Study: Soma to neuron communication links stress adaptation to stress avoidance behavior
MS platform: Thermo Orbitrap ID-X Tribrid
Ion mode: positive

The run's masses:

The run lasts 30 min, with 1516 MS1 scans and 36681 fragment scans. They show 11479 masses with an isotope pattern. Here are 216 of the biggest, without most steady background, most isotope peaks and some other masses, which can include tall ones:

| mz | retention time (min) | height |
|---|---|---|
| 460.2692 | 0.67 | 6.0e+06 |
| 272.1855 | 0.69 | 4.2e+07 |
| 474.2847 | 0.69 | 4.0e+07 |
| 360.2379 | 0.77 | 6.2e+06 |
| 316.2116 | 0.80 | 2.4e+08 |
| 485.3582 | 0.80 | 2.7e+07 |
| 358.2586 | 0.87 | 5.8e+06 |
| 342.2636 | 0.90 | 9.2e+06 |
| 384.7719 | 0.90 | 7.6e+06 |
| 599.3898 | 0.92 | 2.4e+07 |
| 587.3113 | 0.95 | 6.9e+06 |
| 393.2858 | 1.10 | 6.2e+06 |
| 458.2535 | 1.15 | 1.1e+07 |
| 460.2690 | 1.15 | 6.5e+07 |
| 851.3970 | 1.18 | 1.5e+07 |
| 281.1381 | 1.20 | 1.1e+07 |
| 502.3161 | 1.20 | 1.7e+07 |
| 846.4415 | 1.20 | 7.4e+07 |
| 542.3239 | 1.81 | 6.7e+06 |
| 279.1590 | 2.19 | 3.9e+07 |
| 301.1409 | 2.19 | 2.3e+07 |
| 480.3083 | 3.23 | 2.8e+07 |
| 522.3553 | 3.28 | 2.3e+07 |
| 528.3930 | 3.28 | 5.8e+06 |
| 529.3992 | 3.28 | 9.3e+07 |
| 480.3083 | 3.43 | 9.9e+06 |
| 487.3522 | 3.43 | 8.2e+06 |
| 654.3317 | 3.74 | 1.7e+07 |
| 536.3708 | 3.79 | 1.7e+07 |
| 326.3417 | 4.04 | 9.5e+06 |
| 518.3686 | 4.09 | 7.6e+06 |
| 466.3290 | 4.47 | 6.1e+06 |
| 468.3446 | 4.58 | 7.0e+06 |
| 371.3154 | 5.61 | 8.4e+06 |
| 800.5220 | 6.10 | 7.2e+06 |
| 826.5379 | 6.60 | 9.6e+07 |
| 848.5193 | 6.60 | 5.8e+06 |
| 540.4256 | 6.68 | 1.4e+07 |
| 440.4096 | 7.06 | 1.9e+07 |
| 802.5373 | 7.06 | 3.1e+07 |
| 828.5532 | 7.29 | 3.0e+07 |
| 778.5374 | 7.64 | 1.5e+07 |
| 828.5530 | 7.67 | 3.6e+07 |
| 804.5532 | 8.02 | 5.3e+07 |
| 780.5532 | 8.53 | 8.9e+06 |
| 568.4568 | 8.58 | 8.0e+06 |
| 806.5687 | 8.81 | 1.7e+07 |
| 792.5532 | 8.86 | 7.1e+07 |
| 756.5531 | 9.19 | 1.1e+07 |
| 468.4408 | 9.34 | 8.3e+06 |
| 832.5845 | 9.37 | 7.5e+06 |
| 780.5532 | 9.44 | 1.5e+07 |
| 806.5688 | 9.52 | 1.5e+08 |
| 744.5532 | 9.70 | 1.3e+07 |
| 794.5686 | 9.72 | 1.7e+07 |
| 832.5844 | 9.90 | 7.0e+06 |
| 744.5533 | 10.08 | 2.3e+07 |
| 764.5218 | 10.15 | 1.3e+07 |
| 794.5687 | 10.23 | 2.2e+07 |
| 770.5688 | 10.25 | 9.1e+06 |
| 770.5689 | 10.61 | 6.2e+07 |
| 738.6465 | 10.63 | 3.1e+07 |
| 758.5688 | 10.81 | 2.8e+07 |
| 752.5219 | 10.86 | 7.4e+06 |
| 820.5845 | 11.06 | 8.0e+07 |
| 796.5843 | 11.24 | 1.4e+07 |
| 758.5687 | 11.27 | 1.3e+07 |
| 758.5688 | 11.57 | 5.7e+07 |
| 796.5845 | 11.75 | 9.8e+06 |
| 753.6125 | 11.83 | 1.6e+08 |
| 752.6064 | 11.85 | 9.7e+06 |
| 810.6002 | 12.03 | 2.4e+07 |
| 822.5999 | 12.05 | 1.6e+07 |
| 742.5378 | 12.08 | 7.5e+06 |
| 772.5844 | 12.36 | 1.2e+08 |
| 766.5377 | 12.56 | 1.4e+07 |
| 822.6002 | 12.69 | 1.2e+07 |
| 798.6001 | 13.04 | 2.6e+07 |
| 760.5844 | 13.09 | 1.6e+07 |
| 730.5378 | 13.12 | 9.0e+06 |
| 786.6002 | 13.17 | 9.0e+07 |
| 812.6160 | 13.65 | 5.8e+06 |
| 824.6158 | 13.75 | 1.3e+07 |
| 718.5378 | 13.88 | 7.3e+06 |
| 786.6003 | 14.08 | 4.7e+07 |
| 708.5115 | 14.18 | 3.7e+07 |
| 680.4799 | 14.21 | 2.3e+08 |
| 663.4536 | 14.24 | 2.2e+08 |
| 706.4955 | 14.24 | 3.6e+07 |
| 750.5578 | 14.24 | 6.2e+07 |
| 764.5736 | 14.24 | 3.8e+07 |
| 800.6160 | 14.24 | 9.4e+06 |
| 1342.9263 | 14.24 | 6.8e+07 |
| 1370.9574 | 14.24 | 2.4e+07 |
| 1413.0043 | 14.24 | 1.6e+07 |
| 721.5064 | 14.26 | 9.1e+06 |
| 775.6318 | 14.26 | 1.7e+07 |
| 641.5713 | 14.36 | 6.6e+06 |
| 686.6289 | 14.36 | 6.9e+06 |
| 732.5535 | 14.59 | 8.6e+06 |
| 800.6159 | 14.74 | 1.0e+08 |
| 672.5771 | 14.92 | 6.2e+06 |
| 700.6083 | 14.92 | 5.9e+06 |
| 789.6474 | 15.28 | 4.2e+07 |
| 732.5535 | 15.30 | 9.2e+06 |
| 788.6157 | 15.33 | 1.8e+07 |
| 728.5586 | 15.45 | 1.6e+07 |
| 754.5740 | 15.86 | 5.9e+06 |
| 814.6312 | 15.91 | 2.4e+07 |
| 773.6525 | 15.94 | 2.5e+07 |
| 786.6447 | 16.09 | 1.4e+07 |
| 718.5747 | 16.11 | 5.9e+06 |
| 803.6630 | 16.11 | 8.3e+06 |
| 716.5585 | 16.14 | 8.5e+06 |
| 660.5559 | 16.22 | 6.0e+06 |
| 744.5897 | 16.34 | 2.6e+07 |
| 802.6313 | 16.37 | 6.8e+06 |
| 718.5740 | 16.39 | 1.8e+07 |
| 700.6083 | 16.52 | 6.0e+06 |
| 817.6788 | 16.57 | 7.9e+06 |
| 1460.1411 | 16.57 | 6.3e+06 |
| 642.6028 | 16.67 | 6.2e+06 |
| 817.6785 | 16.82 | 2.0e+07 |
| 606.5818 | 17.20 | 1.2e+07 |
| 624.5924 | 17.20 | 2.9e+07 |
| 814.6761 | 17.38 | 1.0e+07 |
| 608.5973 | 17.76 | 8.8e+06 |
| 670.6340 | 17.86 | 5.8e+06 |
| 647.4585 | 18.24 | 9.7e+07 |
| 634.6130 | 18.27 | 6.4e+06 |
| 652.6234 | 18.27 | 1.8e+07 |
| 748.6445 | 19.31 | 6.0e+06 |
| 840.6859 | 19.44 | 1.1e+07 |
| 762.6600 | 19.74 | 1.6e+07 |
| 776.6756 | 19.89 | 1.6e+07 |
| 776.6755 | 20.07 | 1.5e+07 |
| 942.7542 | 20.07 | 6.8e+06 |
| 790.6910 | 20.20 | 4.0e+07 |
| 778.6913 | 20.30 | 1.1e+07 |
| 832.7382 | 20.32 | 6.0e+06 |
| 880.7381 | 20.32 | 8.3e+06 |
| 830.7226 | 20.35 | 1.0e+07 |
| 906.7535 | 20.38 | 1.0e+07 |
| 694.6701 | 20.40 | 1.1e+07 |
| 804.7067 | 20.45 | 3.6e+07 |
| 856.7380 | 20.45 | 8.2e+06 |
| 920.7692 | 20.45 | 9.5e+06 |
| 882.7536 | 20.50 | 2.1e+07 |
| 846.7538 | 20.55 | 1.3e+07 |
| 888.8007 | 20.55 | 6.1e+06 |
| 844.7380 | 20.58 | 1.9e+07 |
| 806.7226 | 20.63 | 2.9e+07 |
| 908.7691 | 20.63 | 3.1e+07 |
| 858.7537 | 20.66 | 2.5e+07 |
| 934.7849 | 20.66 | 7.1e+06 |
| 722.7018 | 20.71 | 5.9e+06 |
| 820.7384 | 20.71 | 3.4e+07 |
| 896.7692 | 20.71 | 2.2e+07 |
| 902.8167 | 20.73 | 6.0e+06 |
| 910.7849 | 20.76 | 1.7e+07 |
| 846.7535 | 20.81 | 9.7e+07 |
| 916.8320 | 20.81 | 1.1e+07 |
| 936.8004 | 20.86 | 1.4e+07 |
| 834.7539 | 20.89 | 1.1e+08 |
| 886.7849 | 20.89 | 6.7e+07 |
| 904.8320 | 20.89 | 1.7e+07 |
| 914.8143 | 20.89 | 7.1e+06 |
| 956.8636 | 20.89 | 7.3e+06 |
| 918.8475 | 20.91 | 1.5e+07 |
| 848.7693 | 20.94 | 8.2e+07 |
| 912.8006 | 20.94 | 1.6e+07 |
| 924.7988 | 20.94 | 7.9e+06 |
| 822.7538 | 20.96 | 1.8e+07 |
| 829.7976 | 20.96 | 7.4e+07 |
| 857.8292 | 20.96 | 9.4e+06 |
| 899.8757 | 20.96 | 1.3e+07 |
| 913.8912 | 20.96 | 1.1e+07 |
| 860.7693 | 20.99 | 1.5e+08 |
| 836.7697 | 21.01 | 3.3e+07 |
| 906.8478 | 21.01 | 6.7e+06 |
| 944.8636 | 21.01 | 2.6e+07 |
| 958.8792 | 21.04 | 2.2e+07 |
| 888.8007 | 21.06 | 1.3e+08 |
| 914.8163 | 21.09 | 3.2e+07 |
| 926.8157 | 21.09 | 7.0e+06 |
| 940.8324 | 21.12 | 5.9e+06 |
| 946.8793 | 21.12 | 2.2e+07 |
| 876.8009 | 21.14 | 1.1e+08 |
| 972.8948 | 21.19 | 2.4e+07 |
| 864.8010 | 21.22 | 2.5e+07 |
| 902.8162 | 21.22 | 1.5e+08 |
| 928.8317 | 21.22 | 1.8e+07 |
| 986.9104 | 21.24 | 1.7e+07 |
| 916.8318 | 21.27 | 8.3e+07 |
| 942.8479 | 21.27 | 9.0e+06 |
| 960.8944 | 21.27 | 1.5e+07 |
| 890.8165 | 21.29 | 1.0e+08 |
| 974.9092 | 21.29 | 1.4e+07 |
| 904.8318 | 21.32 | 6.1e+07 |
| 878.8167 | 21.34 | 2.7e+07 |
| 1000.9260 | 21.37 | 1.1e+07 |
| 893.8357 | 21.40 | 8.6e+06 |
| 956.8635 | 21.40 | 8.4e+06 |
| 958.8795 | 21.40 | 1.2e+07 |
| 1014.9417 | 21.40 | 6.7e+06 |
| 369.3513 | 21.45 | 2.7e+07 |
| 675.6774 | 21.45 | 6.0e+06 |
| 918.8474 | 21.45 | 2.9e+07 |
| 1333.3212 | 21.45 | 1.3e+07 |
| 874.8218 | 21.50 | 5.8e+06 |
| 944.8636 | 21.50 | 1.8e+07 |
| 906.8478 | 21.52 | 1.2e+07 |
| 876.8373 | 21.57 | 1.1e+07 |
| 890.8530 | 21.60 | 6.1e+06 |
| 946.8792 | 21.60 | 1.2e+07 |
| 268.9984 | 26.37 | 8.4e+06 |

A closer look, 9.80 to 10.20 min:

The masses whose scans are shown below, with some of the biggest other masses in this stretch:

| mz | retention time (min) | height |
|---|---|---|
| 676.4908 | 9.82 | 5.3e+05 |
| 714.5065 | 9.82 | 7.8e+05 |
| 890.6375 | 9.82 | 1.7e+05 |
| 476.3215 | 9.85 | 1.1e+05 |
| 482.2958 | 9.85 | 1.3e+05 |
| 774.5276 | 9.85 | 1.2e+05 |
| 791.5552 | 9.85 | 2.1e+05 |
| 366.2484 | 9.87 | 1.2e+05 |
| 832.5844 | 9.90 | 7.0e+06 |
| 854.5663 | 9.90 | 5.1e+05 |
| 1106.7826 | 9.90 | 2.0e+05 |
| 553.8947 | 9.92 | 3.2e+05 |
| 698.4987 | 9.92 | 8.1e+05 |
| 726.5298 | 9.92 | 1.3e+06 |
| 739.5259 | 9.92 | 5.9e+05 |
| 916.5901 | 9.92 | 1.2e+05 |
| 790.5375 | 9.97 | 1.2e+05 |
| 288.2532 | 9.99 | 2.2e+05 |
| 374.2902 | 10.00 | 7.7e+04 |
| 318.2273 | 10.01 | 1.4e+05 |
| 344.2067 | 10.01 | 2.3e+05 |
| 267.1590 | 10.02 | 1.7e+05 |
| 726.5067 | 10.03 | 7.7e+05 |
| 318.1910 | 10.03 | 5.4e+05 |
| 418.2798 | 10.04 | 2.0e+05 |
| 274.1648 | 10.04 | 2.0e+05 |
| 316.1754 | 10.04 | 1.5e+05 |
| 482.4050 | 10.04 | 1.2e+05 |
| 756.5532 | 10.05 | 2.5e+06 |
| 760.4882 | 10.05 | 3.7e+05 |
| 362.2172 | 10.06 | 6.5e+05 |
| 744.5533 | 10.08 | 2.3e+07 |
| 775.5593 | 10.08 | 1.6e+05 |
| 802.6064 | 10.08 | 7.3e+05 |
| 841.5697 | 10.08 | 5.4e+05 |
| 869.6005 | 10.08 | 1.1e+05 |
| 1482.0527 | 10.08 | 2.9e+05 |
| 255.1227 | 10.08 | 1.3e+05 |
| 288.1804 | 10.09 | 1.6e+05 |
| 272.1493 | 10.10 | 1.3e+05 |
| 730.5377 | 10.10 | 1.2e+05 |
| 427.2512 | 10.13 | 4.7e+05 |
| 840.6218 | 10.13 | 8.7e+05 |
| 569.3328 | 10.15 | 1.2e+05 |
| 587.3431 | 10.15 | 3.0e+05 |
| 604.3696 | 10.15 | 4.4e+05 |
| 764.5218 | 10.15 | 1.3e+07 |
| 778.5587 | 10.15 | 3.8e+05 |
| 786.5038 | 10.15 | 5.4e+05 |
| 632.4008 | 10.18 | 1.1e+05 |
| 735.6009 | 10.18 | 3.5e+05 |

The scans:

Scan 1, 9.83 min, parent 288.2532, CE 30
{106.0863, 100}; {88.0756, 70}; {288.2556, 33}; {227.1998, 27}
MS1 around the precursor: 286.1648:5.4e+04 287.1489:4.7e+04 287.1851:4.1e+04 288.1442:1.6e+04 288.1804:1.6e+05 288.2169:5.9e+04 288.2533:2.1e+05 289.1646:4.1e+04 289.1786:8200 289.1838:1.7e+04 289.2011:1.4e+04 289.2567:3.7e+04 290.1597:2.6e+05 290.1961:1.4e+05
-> [M+H]+ of C16H33NO3: Lauryl diethanolamide, CCCCCCCCCCCC(=O)N(CCO)CCO, or an isomer much like it. Estimated probability 0.99. Likely class: Fatty Acyls.
Peaks:
288.2556 C16H34NO3+ (precursor)
227.1998 C14H27O2+
106.0863 C4H12NO2+
88.0756 C4H10NO+
Candidates for C16H33NO3 [M+H]+, with the chance of each:
Lauryl diethanolamide, CCCCCCCCCCCC(=O)N(CCO)CCO, p=0.16
not listed, p=0.84

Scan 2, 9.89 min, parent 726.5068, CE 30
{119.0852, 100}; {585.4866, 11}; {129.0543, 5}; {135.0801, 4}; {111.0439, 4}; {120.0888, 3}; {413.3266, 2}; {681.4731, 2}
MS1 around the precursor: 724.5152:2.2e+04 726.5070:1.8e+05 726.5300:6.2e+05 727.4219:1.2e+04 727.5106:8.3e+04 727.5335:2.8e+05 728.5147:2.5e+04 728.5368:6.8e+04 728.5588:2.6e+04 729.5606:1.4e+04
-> Ion formula probably C40H73NO8P+. Estimated probability 0.76. Likely class: Glycerophospholipids. The spectrum may be mixed.
Peaks:
585.4866 C38H65O4+
135.0801 C9H11O+
129.0543 C6H9O3+
119.0852 C9H11+

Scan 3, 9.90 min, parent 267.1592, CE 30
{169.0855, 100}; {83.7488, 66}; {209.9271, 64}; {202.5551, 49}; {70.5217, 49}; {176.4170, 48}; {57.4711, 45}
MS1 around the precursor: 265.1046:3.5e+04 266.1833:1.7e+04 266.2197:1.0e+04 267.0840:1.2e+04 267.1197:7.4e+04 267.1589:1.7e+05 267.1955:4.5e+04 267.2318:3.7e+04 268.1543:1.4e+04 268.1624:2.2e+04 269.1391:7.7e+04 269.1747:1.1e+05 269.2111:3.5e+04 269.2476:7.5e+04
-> Composition C15H23O4+; not identified further. This scan alone may not settle the call. Much of the strong signal is not assigned to this ion.

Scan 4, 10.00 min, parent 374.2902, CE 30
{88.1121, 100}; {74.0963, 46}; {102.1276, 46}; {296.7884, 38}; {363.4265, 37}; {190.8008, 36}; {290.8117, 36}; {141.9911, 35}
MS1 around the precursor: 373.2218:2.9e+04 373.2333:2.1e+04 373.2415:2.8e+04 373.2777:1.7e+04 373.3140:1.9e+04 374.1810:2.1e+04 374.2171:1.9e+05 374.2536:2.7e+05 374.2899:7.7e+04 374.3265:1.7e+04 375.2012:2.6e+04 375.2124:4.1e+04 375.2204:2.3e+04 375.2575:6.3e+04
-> Ion formula probably C20H40NO5+. Estimated probability 0.58. The spectrum may be mixed.
Peaks:
102.1276 C6H16N+
88.1121 C5H14N+
74.0963 C4H12N+
Candidates for C20H36O5 [M+NH4]+, with the chance of each:
PGF1alpha (LMFA03010137), CCCCCC(O)C=CC1C(O)CC(O)C1CCCCCCC(=O)O, p=0.15
not listed, p=0.85

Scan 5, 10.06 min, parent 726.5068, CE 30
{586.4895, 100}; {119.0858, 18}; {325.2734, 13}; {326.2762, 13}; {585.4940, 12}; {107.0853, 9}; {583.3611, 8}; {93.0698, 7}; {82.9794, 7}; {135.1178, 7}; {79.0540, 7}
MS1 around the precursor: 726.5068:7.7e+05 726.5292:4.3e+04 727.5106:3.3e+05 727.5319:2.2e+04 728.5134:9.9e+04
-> Composition C40H73NO8P+; not identified further.

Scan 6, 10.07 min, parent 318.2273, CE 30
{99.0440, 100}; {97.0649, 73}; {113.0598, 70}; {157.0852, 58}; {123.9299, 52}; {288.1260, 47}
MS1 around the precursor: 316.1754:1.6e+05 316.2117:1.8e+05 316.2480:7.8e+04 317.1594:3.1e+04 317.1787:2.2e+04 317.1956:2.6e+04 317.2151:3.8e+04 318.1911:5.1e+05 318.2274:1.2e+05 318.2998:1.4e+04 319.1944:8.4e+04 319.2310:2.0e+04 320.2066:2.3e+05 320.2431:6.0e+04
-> Ion formula probably C16H32NO5+. Estimated probability 0.60. The spectrum may be mixed.
Peaks:
157.0852 C8H13O3+
113.0598 C6H9O2+
99.0440 C5H7O2+
97.0649 C6H9O+

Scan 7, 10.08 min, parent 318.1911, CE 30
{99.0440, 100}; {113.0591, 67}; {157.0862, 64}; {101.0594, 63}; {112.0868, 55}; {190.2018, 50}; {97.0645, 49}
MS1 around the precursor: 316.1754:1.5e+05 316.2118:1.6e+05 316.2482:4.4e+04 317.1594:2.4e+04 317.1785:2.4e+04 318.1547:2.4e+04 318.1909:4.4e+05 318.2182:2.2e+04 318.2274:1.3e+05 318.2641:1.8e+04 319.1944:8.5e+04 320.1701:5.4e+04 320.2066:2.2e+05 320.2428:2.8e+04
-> Ion formula probably C15H28NO6+. Estimated probability 0.87.
Peaks:
157.0862 C8H13O3+
113.0591 C6H9O2+
101.0594 C5H9O2+
99.0440 C5H7O2+
97.0645 C6H9O+

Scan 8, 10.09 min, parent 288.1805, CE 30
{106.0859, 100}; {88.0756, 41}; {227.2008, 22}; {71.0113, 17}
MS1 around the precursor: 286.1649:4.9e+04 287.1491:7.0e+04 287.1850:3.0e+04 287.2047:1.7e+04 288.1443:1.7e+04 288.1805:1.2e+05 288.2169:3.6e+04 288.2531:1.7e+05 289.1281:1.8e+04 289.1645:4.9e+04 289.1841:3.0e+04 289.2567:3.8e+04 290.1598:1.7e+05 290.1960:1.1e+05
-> Composition C14H26NO5+; not identified further. This scan alone may not settle the call. Estimated probability 0.96. The spectrum may be mixed.
Peaks:
106.0859 C4H12NO2+
88.0756 C4H10NO+

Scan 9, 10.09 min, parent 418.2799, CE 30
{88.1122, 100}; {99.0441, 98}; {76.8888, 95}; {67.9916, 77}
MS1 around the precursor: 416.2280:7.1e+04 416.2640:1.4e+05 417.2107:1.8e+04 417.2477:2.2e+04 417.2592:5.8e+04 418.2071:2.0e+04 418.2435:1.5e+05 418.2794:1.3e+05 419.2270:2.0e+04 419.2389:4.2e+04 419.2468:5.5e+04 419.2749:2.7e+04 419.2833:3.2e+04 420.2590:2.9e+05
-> Ion formula probably C21H40NO7+. Estimated probability 0.54. The spectrum may be mixed.
Peaks:
99.0441 C5H7O2+
88.1122 C5H14N+

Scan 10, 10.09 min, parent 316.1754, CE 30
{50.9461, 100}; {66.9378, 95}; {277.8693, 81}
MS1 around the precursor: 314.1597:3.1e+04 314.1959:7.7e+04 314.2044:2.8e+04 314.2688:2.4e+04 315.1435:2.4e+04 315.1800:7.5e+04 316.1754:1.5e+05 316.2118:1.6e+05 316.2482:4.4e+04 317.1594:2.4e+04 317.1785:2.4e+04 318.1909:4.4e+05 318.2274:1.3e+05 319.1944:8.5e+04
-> Ion formula probably C15H26NO6+. This scan alone may not settle the call. Much of the strong signal is not assigned to this ion. The spectrum may be mixed.

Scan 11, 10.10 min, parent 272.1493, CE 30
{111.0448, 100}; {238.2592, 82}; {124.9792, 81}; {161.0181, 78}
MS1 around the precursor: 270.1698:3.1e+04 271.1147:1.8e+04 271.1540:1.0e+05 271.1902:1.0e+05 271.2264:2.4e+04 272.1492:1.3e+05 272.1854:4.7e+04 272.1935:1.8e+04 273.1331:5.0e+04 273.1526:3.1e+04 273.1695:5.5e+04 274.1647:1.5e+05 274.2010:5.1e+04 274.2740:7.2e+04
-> Ion formula probably C13H22NO5+. This scan alone may not settle the call. Much of the strong signal is not assigned to this ion.

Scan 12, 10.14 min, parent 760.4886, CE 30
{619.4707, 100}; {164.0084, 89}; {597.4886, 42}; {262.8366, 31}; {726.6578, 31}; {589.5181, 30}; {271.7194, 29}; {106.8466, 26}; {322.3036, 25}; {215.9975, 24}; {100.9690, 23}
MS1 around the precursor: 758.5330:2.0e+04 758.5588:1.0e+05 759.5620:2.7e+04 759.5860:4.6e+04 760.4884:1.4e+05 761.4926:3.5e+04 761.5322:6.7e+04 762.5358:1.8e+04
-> Tentatively the lipid PE 36:5 (C41H72NO8P, [M+Na]+). Estimated probability 0.55.
Peaks:
589.5181 C38H69O4+
164.0084 C2H8NNaO4P+

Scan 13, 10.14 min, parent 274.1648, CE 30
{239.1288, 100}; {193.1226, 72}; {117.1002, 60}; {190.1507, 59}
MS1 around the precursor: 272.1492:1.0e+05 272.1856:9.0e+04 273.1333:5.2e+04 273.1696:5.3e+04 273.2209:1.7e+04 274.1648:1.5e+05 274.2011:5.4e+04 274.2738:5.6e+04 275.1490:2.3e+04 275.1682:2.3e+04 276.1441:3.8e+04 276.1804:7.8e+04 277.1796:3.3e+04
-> Ion formula probably C13H24NO5+. This scan alone may not settle the call.

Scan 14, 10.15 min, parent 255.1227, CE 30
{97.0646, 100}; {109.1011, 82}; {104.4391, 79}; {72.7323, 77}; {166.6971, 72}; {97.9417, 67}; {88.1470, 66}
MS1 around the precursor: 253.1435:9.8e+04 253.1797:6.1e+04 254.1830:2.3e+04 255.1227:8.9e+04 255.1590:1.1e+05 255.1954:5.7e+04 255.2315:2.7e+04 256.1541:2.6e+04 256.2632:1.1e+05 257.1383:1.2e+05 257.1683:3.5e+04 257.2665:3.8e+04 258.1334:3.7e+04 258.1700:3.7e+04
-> Ion formula probably C13H19O5+. Another ion of the same compound would help confirm this. Much of the strong signal is not assigned to this ion. The spectrum may be mixed.

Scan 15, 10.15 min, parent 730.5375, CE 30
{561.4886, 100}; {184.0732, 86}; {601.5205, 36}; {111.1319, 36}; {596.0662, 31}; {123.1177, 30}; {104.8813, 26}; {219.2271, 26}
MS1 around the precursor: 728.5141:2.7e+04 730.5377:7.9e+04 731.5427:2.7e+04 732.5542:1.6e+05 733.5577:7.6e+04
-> Level 3: PC 32:2 | C40H76NO8P | [M+H]+.
Peaks:
184.0732 C5H15NO4P+

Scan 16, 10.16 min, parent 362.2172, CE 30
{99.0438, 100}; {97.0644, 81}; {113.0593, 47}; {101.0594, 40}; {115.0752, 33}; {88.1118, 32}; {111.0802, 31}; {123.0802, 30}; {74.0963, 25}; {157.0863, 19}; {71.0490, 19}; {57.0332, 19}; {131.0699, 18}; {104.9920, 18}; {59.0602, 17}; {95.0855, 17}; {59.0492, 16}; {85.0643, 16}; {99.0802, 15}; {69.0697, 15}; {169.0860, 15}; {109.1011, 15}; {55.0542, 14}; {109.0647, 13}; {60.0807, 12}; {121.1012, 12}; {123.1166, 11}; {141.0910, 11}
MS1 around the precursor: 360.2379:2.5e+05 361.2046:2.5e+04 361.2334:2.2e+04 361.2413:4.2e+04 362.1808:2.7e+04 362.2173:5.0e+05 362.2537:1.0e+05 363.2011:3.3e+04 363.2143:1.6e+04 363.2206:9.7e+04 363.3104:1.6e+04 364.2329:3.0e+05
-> Ion formula probably C17H32NO7+. Estimated probability 0.83.
Peaks:
169.0860 C9H13O3+
157.0863 C8H13O3+
141.0910 C8H13O2+
131.0699 C6H11O3+
123.1166 C9H15+
123.0802 C8H11O+
121.1012 C9H13+
115.0752 C6H11O2+
113.0593 C6H9O2+
111.0802 C7H11O+
109.1011 C8H13+
109.0647 C7H9O+
101.0594 C5H9O2+
99.0802 C6H11O+
99.0438 C5H7O2+
97.0644 C6H9O+
95.0855 C7H11+
88.1118 C5H14N+
85.0643 C5H9O+
74.0963 C4H12N+
71.0490 C4H7O+
69.0697 C5H9+
60.0807 C3H10N+
59.0492 C3H7O+
57.0332 C3H5O+
55.0542 C4H7+
Candidates for C17H28O7 [M+NH4]+, with the chance of each:
Monic acid A, CC(=CC(=O)O)CC1OCC(CC2OC2C(C)C(C)O)C(O)C1O, p=0.18
CC(=CC(=O)O)C(O)C1OCC(CC=CC(C)C(C)O)C(O)C1O, p=0.06
not listed, p=0.76

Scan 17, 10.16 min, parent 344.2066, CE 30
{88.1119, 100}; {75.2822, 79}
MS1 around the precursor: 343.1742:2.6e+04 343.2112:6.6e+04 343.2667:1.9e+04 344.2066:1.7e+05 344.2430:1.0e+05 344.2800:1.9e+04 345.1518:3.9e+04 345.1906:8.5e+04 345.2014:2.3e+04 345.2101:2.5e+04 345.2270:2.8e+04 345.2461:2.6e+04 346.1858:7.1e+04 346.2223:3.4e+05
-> Ion formula probably C17H30NO6+. Another ion of the same compound would help confirm this. Estimated probability 0.82.
Peaks:
88.1119 C5H14N+

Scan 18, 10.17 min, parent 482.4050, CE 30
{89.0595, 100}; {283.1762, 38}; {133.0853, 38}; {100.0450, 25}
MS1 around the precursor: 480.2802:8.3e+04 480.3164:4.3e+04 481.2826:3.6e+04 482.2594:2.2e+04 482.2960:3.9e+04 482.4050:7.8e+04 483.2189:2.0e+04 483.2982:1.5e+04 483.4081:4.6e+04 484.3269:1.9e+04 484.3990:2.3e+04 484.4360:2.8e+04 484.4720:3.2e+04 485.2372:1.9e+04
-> Ion C25H56NO7+, likely [M+NH4]+ of C25H52O7; structure open. Estimated probability 0.92. Likely class: Organooxygen compounds. This scan alone may not settle the call.

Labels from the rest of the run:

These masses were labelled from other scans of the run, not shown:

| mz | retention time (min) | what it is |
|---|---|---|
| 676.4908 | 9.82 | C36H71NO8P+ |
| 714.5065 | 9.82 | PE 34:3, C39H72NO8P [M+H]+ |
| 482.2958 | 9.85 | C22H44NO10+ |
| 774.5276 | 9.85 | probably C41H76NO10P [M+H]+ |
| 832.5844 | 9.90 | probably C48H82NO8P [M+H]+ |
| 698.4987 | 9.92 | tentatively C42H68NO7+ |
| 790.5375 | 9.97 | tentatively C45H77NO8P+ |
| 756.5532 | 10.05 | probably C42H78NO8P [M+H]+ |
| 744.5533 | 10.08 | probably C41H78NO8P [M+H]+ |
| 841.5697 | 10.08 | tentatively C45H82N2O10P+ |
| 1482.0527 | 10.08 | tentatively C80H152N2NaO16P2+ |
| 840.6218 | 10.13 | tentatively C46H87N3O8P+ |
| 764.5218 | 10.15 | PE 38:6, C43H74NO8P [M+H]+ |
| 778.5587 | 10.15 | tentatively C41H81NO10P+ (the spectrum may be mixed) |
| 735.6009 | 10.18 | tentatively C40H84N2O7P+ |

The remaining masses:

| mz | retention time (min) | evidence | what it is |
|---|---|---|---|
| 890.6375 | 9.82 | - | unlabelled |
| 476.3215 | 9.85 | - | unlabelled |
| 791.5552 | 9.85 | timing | probably [M+NH4]+ of the molecule that gives 774.5276 (C41H76NO10P) |
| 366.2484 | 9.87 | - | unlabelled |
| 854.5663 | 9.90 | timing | probably [M+Na]+ of the molecule that gives 832.5844 (C48H82NO8P) |
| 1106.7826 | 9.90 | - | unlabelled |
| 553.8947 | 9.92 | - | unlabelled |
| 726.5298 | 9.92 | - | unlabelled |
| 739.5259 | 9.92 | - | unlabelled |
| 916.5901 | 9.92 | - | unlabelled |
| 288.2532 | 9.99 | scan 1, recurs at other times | Lauryl diethanolamide or an isomer, C16H33NO3 [M+H]+, usually a lab contaminant (perhaps background, or a peak's tail) |
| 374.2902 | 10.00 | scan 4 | tentatively C20H40NO5+ (the spectrum may be mixed) |
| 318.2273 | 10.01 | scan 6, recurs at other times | tentatively C16H32NO5+ (the spectrum may be mixed) (perhaps background, or a peak's tail) |
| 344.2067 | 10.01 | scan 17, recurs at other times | tentatively C17H30NO6+ (perhaps background, or a peak's tail) |
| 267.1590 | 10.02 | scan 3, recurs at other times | probably C15H23O4+ (the spectrum may be mixed) (perhaps background, or a peak's tail) |
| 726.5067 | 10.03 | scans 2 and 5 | tentatively C40H73NO8P+ (the spectrum may be mixed) |
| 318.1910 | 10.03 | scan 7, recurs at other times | tentatively C15H28NO6+ (perhaps background, or a peak's tail) |
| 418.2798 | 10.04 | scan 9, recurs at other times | tentatively C21H40NO7+ (the spectrum may be mixed) (perhaps background, or a peak's tail) |
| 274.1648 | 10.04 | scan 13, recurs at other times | tentatively C13H24NO5+ (perhaps background, or a peak's tail) |
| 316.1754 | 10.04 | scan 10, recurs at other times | tentatively C15H26NO6+ (the spectrum may be mixed) (perhaps background, or a peak's tail) |
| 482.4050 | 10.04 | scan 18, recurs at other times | probably C25H52O7 [M+NH4]+ (perhaps background, or a peak's tail) |
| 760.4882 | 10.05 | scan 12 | tentatively PE 36:5, C41H72NO8P [M+Na]+ |
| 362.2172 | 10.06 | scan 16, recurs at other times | tentatively C17H32NO7+ (perhaps background, or a peak's tail) |
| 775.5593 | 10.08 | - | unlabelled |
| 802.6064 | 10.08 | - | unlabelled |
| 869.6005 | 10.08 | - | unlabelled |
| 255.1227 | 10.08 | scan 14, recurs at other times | tentatively C13H19O5+ (the spectrum may be mixed) (perhaps background, or a peak's tail) |
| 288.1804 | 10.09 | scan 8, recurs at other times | probably C14H26NO5+ (the spectrum may be mixed) (perhaps background, or a peak's tail) |
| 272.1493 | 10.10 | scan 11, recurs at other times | tentatively C13H22NO5+ (the spectrum may be mixed) (perhaps background, or a peak's tail) |
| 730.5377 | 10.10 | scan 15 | PC 32:2, C40H76NO8P [M+H]+ |
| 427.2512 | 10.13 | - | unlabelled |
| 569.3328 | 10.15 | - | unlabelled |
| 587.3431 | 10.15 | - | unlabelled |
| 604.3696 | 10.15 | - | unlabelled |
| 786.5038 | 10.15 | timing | probably [M+Na]+ of the molecule that gives 764.5218 (PE 38:6) |
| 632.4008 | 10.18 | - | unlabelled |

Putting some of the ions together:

- At 9.85 min, 2 masses probably come from one molecule, C41H76NO10P: 774.5276 [M+H]+ and 791.5552 [M+NH4]+.
- At 9.90 min, 2 masses probably come from one molecule, C48H82NO8P: 832.5844 [M+H]+ and 854.5663 [M+Na]+.
- At 10.15 min, 2 masses probably come from one molecule, PE 38:6 (C43H74NO8P): 764.5218 [M+H]+ and 786.5038 [M+Na]+.